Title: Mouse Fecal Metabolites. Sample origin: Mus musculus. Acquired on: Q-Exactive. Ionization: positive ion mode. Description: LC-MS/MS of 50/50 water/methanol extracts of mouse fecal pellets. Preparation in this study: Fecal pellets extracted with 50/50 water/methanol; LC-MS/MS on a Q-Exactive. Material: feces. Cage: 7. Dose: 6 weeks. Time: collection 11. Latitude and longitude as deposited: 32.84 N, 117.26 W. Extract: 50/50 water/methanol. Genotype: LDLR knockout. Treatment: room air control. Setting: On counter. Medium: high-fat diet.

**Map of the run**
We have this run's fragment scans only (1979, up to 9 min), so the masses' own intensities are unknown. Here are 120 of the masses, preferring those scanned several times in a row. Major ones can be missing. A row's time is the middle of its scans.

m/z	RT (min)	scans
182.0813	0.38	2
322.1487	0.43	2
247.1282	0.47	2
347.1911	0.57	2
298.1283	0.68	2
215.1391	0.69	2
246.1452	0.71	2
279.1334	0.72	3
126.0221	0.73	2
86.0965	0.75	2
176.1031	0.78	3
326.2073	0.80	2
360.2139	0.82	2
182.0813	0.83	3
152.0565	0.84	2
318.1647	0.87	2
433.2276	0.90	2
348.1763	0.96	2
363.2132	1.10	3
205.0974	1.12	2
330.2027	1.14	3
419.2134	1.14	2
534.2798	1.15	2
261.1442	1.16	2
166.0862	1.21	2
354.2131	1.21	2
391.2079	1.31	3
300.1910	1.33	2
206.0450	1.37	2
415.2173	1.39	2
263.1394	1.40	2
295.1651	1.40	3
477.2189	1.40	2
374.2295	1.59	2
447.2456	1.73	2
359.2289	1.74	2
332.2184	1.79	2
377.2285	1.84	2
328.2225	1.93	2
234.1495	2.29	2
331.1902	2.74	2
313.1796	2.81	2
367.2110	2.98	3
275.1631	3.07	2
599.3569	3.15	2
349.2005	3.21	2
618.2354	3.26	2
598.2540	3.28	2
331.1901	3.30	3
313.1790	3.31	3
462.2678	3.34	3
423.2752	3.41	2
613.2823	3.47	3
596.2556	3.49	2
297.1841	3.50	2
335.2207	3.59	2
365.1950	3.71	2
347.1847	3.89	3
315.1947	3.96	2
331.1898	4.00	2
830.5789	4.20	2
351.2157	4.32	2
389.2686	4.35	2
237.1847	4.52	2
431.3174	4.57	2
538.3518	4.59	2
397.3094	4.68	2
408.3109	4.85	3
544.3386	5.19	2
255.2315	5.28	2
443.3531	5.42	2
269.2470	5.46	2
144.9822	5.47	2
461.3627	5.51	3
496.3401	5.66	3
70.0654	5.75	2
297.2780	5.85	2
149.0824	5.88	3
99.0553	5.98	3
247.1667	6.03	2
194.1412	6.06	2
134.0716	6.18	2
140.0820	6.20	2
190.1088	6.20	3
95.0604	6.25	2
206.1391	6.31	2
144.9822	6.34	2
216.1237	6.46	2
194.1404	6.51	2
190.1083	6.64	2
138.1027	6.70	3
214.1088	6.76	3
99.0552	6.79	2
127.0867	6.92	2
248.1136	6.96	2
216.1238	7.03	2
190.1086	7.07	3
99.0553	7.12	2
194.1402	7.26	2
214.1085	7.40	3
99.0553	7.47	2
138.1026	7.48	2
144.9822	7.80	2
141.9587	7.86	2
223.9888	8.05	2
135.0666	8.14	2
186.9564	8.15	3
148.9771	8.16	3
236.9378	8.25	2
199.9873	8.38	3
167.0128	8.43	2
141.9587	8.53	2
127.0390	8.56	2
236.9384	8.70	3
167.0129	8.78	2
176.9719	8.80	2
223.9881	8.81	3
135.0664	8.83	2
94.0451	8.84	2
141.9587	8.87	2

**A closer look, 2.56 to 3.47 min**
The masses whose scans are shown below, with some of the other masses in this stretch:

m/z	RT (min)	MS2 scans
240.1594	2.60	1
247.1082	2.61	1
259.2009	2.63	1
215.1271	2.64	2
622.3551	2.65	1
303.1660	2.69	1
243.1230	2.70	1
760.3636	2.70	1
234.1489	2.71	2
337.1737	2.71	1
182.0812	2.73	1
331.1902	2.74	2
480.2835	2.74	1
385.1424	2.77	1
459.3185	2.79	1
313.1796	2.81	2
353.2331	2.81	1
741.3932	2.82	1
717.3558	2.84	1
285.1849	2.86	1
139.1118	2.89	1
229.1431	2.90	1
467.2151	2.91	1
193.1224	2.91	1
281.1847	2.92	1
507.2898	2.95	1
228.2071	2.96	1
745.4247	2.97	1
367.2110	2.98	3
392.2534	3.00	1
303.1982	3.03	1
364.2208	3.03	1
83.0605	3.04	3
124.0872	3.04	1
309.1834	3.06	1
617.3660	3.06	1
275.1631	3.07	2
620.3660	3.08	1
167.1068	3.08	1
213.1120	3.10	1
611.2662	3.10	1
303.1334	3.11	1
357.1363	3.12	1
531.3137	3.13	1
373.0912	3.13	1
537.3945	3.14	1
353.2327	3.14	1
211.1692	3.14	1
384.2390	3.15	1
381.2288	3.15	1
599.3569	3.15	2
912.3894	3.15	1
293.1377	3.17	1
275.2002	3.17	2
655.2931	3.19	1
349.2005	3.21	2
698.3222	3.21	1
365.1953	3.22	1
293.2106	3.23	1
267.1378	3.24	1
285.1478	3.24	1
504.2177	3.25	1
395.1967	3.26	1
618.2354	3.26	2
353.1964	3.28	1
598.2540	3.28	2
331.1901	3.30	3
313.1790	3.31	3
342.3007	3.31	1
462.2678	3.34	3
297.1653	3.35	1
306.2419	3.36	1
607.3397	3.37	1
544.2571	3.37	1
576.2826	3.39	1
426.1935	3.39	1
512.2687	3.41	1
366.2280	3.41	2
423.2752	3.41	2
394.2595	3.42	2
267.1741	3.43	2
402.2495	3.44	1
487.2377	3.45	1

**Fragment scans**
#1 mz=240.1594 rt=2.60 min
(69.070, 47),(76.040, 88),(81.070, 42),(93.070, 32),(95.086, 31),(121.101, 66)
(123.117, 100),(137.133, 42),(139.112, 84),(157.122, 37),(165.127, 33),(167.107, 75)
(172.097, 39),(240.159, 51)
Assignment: Assigned ions: 123.117 C9H15+, 76.040 C2H6NO2+. C13H22NO3+; most likely C13H21NO3 as [M+H]+. No structure assigned. (p = 0.91). Likely class: Carboxylic acids and derivatives.
Chance of each structure for C13H21NO3 [M+H]+:
CC(C)=CCCC(C)=CCC(=O)NCC(=O)O (in silico) 16%
not listed 84%

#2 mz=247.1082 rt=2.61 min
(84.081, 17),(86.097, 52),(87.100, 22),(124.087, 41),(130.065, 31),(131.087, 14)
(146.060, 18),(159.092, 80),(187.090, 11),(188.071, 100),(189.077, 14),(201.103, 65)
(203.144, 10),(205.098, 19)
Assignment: [M+H]+ of C13H14N2O3, probably N-Acetyltryptophan, CC(=O)NC(Cc1c[nH]c2ccccc12)C(=O)O. (p = 0.80).
Chance of each structure for C13H14N2O3 [M+H]+:
N-Acetyltryptophan, CC(=O)NC(Cc1c[nH]c2ccccc12)C(=O)O 80%
not listed 20%

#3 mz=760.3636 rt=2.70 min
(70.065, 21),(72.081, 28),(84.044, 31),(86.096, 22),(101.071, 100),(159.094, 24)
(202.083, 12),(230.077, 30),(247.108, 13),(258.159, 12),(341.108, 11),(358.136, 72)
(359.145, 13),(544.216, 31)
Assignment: Peaks explained: 101.071 C4H9N2O+, 84.044 C4H6NO+. C34H50N9O11+; most likely C34H49N9O11 as [M+H]+. No structure assigned. (p = 0.95). Likely class: Polypeptides.
Chance of each structure for C34H49N9O11 [M+H]+:
CC(C)C(NC(=O)C(NC(=O)C(Cc1c[nH]c2ccccc12)NC(=O)C(CCC(N)=O)NC(=O)C(CC(=O)O)NC(=O)C(N)CC(N)=O)C(C)C)C(=O)O (in silico) 20%
not listed 80%

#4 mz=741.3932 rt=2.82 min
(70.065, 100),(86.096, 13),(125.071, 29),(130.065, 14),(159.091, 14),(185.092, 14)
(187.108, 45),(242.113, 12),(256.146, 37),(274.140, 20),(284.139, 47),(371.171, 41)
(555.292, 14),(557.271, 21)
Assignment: Fragment formulas: 284.139 C16H18N3O2+, 187.108 C8H15N2O3+, 185.092 C8H13N2O3+, 130.065 C9H8N+, 125.071 C6H9N2O+, 70.065 C4H8N+. C36H53N8O9+; most likely C36H52N8O9 as [M+H]+. No structure assigned. (p = 0.98) Likely class: Polypeptides.

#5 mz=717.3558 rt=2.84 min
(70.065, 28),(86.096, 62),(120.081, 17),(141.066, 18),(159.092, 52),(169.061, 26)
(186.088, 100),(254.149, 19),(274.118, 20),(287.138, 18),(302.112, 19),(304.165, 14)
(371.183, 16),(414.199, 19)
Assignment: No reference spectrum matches. No confident formula. Low-mass fragments fit 159.092 C10H11N2+, 120.081 C8H10N+, 86.096 C5H12N+, 70.065 C4H8N+.

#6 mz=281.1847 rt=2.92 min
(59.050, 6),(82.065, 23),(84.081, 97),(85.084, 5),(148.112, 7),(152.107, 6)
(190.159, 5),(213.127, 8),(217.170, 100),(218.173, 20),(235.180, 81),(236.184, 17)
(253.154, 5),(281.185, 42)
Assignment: Fragments: 235.180 C14H23N2O+, 217.170 C14H21N2+, 84.081 C5H10N+, 82.065 C5H8N+. Best ion formula, uncertain: C15H25N2O3+. (p = 0.62)

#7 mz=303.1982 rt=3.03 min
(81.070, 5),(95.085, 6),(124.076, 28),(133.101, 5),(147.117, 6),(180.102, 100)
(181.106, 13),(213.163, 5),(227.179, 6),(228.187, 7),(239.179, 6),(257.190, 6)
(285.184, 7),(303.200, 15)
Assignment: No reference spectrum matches. No confident formula. Low-mass fragments fit 95.085 C7H11+, 81.070 C6H9+.

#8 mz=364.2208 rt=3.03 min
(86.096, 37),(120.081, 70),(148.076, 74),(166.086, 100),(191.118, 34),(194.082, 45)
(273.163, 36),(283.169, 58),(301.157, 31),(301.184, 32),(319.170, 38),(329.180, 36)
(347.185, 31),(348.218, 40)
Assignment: Likely calcium adduct ion: CaC16H38NO3S+. (p = 0.51)

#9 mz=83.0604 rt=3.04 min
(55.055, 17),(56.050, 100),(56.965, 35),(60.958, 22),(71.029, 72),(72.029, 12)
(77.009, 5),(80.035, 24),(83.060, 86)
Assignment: The ion is C4H7N2+. This scan alone may not settle the call.

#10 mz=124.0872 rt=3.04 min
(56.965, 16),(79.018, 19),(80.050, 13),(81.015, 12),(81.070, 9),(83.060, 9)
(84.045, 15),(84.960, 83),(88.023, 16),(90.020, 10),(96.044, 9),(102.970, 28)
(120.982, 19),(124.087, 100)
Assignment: Best ion formula, uncertain: C6H10N3+. This scan alone may not settle the call.

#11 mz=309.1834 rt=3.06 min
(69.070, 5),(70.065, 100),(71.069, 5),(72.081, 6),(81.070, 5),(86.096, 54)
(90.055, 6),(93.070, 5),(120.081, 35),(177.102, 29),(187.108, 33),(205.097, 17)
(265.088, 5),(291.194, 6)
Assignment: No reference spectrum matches. No confident formula. Low-mass fragments fit 120.081 C8H10N+, 90.055 C3H8NO2+, 86.096 C5H12N+, 72.081 C4H10N+, 70.065 C4H8N+.

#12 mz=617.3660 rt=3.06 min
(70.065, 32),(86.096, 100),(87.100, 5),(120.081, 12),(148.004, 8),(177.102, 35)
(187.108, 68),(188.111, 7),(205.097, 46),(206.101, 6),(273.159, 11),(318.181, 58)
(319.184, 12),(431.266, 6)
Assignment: Assigned ions: 318.181 C17H24N3O3+, 187.108 C8H15N2O3+, 86.096 C5H12N+. C31H49N6O7+; most likely C31H48N6O7 as [M+H]+. No structure assigned. (p = 0.95) Likely class: Polypeptides.

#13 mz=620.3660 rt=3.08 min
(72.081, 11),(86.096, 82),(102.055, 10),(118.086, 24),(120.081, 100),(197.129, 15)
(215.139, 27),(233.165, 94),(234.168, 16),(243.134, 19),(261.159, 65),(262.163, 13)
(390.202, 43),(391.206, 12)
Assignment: Peaks explained: 233.165 C14H21N2O+, 120.081 C8H10N+, 86.096 C5H12N+. C31H50N5O8+; most likely C31H49N5O8 as [M+H]+. No structure assigned. (p = 0.99).
Chance of each structure for C31H49N5O8 [M+H]+:
CCC(C)C(NC(=O)C(N)Cc1ccccc1)C(=O)NC(CCC(=O)O)C(=O)NC(C(=O)NC(C(=O)O)C(C)C)C(C)CC (in silico) 11%
CC(C)CC(NC(=O)C(N)Cc1ccccc1)C(=O)NC(CCC(=O)O)C(=O)NC(CC(C)C)C(=O)NC(C(=O)O)C(C)C (in silico) 3%
CCC(C)C(NC(=O)C(CCC(=O)O)NC(=O)C(CC(C)C)NC(=O)C(N)Cc1ccccc1)C(=O)NC(C(=O)O)C(C)C (in silico) 3%
not listed 83%

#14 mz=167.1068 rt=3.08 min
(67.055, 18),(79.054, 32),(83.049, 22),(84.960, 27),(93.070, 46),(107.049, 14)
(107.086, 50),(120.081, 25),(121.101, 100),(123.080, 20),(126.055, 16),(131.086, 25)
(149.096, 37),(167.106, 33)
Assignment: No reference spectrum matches. Ranked ion formulas (unconfirmed): C10H15O2+, score 0.90. The first would be C10H14O2 as [M+H]+. If C10H15O2+: fragments: 121.101 C9H13+, 107.086 C8H11+. Precursor loses H2O to 149.096, 2 H2O to 131.086, CH2O2 to 121.101, C2H4O2 to 107.086.

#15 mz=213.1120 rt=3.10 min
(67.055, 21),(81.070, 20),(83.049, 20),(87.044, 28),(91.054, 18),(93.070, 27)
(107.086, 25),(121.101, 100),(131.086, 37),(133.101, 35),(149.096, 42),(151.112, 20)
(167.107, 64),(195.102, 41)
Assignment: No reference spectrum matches. No confident formula. Precursor loses H2O to 195.102, CH2O2 to 167.107, CH2O2 + H2O to 149.096, C6H10O4 to 67.055. Low-mass fragments fit 133.101 C10H13+, 121.101 C9H13+, 107.086 C8H11+, 93.070 C7H9+, 87.044 C4H7O2+.

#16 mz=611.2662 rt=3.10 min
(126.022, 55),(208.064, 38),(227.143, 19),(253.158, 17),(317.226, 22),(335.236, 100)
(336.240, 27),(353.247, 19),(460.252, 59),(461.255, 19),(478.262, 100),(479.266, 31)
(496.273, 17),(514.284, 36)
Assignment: Fragment formulas: 478.262 C22H40NO10+, 460.252 C22H38NO9+. C26H47N2O10S2+; most likely C26H43NO10S2 as [M+NH4]+. No structure assigned. (p = 0.84) Likely class: Steroids and steroid derivatives.

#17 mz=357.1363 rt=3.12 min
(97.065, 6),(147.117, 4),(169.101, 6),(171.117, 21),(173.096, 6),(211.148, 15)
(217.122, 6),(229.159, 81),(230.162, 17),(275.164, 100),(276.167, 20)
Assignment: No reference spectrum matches. Ranked ion formulas (unconfirmed): C17H25O6S+, score 0.21. Low-mass fragments fit 171.117 C13H15+, 169.101 C13H13+.

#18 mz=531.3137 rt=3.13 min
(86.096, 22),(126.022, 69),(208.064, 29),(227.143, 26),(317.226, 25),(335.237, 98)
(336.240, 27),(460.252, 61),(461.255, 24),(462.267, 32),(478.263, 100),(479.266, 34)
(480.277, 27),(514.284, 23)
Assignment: Fragments: 478.263 C26H40NO5S+, 460.252 C26H38NO4S+, 208.064 C7H14NO4S+, 126.022 C2H8NO3S+. Best ion formula, uncertain: C26H47N2O7S+. (p = 0.67). Likely class: Steroids and steroid derivatives.
Chance of each structure for C26H43NO7S [M+NH4]+:
CC(CCC(=O)NCCS(=O)(=O)O)C1CCC2C3C(=O)C(O)C4CC(O)CCC4(C)C3CCC12C (in silico) 14%
not listed 86%

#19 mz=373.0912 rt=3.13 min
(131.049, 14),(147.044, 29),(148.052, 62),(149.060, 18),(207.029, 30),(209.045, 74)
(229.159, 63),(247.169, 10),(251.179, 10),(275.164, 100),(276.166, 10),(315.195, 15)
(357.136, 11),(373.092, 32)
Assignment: Fragment formulas: 209.045 C10H9O5+, 207.029 C10H7O5+, 147.044 C9H7O2+. The ion is C19H17O8+. (p = 1.00) Likely class: Coumarinolignans.

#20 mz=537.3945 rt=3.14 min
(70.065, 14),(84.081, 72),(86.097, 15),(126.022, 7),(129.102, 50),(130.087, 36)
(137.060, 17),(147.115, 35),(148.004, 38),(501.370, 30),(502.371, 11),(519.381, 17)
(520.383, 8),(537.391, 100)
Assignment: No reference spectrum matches. No confident formula. Low-mass fragments fit 130.087 C6H12NO2+, 86.097 C5H12N+, 84.081 C5H10N+, 70.065 C4H8N+.

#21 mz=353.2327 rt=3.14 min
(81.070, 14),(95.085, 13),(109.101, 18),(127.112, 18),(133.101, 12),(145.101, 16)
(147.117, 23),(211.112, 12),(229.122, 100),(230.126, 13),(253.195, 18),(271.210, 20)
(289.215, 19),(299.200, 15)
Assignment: Assigned product ions: 289.215 C19H29O2+, 147.117 C11H15+. C20H33O5+; most likely C20H32O5 as [M+H]+. No structure assigned. (p = 0.93)

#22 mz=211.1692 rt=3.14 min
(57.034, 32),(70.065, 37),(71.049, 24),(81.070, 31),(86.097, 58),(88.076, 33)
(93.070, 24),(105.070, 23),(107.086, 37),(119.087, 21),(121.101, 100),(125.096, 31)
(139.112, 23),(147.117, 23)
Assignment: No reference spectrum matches. No confident formula. Low-mass fragments fit 121.101 C9H13+, 107.086 C8H11+, 81.070 C6H9+, 71.049 C4H7O+, 57.034 C3H5O+.

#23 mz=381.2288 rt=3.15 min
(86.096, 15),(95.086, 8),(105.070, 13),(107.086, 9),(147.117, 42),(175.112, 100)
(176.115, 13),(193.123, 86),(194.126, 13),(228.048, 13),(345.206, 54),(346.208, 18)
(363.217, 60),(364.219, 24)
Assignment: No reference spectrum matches. Ranked ion formulas (unconfirmed): C22H29N4O2+, score 0.59. The first would be C22H28N4O2 as [M+H]+. If C22H29N4O2+: fragment formulas: 363.217 C22H27N4O+, 345.206 C22H25N4+, 193.123 C12H17O2+, 175.112 C12H15O+. Precursor loses H2O to 363.217.

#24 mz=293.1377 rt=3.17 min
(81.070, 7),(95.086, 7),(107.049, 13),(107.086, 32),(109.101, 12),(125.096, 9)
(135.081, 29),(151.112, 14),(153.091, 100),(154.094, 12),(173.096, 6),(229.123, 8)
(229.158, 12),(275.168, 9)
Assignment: Fragments: 153.091 C9H13O2+, 151.112 C10H15O+, 135.081 C9H11O+, 109.101 C8H13+, 107.086 C8H11+, 107.049 C7H7O+. C16H21O5+; most likely C16H20O5 as [M+H]+. No structure assigned. (p = 0.72)

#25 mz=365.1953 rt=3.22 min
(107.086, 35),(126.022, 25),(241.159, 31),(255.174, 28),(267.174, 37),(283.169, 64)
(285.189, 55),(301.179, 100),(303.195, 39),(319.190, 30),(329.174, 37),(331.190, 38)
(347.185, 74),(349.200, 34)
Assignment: Assigned ions: 347.185 C20H27O5+, 301.179 C19H25O3+, 283.169 C19H23O2+. C20H29O6+; most likely C20H28O6 as [M+H]+. No structure assigned. (p = 0.87)

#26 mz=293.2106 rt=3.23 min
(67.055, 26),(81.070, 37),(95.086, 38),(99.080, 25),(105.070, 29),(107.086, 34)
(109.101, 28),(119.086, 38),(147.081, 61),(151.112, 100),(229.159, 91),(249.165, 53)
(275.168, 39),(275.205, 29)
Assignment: Assigned ions: 229.159 C16H21O+, 151.112 C10H15O+. The ion is C18H29O3+. (p = 1.00)

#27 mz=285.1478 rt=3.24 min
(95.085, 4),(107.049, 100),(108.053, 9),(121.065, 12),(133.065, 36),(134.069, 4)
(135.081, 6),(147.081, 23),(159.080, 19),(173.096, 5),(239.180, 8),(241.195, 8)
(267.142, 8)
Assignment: Peaks explained: 159.080 C11H11O+, 147.081 C10H11O+, 135.081 C9H11O+, 133.065 C9H9O+, 121.065 C8H9O+, 107.049 C7H7O+. The ion is C18H21O3+. (p = 1.00)

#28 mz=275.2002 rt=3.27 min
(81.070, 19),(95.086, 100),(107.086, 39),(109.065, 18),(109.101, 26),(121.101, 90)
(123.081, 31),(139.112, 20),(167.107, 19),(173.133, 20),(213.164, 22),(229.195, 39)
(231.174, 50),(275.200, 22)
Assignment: Assigned product ions: 231.174 C16H23O+, 121.101 C9H13+, 95.086 C7H11+. The ion is C18H27O2+. (p = 1.00)

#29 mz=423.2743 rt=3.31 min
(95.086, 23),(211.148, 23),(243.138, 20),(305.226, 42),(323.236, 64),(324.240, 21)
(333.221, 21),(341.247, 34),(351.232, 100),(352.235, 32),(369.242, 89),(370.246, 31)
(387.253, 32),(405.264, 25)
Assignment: Peaks explained: 369.242 C24H33O3+, 351.232 C24H31O2+, 323.236 C23H31O+. C24H39O6+; most likely C24H38O6 as [M+H]+. No structure assigned. (p = 0.99). Likely class: Steroids and steroid derivatives.
Chance of each structure for C24H38O6 [M+H]+:
CC(CCC(=O)O)C1CCC2C3C(=O)C(O)C4CC(O)CCC4(C)C3CC(O)C12C 9%
CC(CCC(=O)O)C1CCC2C3C(O)CC4CC(O)CCC4(C)C3C(=O)C(O)C12C 8%
not listed 83%

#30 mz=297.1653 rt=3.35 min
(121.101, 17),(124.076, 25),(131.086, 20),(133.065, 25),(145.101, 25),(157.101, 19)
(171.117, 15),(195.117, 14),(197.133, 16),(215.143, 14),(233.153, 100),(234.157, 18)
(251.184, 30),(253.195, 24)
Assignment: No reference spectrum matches. No confident formula. Low-mass fragments fit 171.117 C13H15+, 157.101 C12H13+, 145.101 C11H13+, 131.086 C10H11+, 121.101 C9H13+.

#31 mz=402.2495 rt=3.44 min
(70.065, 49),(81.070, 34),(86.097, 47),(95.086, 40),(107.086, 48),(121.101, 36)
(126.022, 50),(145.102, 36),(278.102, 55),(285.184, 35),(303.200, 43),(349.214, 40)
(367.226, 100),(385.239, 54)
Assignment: Best ion formula, uncertain: C20H36NO7+. Another ion of the same compound would help confirm this. Much of the strong signal is not assigned to this ion.

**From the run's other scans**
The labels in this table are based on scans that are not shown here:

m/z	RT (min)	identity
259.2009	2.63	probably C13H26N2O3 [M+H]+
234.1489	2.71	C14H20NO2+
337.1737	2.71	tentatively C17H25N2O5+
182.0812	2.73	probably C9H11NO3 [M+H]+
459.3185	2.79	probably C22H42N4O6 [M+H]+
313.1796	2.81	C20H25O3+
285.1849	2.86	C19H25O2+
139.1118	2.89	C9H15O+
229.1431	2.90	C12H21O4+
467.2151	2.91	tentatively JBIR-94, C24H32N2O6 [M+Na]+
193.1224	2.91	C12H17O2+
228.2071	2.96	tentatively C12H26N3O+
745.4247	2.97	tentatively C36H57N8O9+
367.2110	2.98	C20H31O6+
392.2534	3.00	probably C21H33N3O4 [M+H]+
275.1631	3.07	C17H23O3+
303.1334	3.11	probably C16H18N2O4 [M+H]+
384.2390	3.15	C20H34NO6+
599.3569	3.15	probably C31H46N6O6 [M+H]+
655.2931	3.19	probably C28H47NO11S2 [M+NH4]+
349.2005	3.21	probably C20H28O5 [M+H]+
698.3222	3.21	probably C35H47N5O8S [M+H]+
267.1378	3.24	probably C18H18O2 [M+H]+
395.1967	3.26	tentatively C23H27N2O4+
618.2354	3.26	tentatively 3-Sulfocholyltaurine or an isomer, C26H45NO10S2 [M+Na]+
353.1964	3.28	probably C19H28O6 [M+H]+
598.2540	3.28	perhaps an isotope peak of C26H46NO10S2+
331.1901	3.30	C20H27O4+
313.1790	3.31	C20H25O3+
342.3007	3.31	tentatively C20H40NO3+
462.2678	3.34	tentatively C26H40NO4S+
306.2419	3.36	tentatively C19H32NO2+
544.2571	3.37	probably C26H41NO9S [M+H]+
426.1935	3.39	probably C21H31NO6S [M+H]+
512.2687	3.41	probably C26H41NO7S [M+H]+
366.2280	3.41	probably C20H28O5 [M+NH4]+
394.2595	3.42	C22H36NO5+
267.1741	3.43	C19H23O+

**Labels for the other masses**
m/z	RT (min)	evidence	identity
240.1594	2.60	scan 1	probably C13H21NO3 [M+H]+
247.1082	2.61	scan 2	likely N-Acetyltryptophan, C13H14N2O3 [M+H]+
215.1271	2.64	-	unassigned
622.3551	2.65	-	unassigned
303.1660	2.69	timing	probably [M+2Na-H]+ of the molecule that gives 259.2009 (C13H26N2O3)
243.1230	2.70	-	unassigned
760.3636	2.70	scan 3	probably C34H49N9O11 [M+H]+
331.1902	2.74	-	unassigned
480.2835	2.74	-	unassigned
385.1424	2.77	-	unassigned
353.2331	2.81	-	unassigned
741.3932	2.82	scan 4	probably C36H52N8O9 [M+H]+
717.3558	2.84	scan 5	unassigned
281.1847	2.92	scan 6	tentatively C15H25N2O3+
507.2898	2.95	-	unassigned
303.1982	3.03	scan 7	unassigned
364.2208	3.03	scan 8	probably a calcium adduct ion
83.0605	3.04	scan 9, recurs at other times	probably C4H7N2+ (perhaps background, or a peak's tail)
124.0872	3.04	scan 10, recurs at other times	tentatively C6H10N3+ (perhaps background, or a peak's tail)
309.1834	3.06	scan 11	unassigned
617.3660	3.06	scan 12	probably C31H48N6O7 [M+H]+
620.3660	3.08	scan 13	probably C31H49N5O8 [M+H]+
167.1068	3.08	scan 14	unassigned
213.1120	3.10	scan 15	unassigned
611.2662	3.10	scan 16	probably C26H43NO10S2 [M+NH4]+
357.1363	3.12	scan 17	unassigned
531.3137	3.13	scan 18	tentatively C26H47N2O7S+
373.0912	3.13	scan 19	C19H17O8+
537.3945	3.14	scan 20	unassigned
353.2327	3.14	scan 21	probably C20H32O5 [M+H]+
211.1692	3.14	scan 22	unassigned
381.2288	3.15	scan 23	unassigned
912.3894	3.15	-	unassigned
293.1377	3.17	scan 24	probably C16H20O5 [M+H]+
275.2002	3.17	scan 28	C18H27O2+
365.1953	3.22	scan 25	probably C20H28O6 [M+H]+
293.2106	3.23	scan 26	C18H29O3+
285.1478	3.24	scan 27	C18H21O3+
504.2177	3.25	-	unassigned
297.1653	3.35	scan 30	unassigned
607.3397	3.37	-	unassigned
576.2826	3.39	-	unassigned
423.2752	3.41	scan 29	probably C24H38O6 [M+H]+
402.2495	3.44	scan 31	tentatively C20H36NO7+ (the spectrum may be mixed)
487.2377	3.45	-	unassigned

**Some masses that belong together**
- At 2.63 min, 2 masses probably come from one molecule, C13H26N2O3: 259.2009 [M+H]+ and 303.1660 [M+2Na-H]+.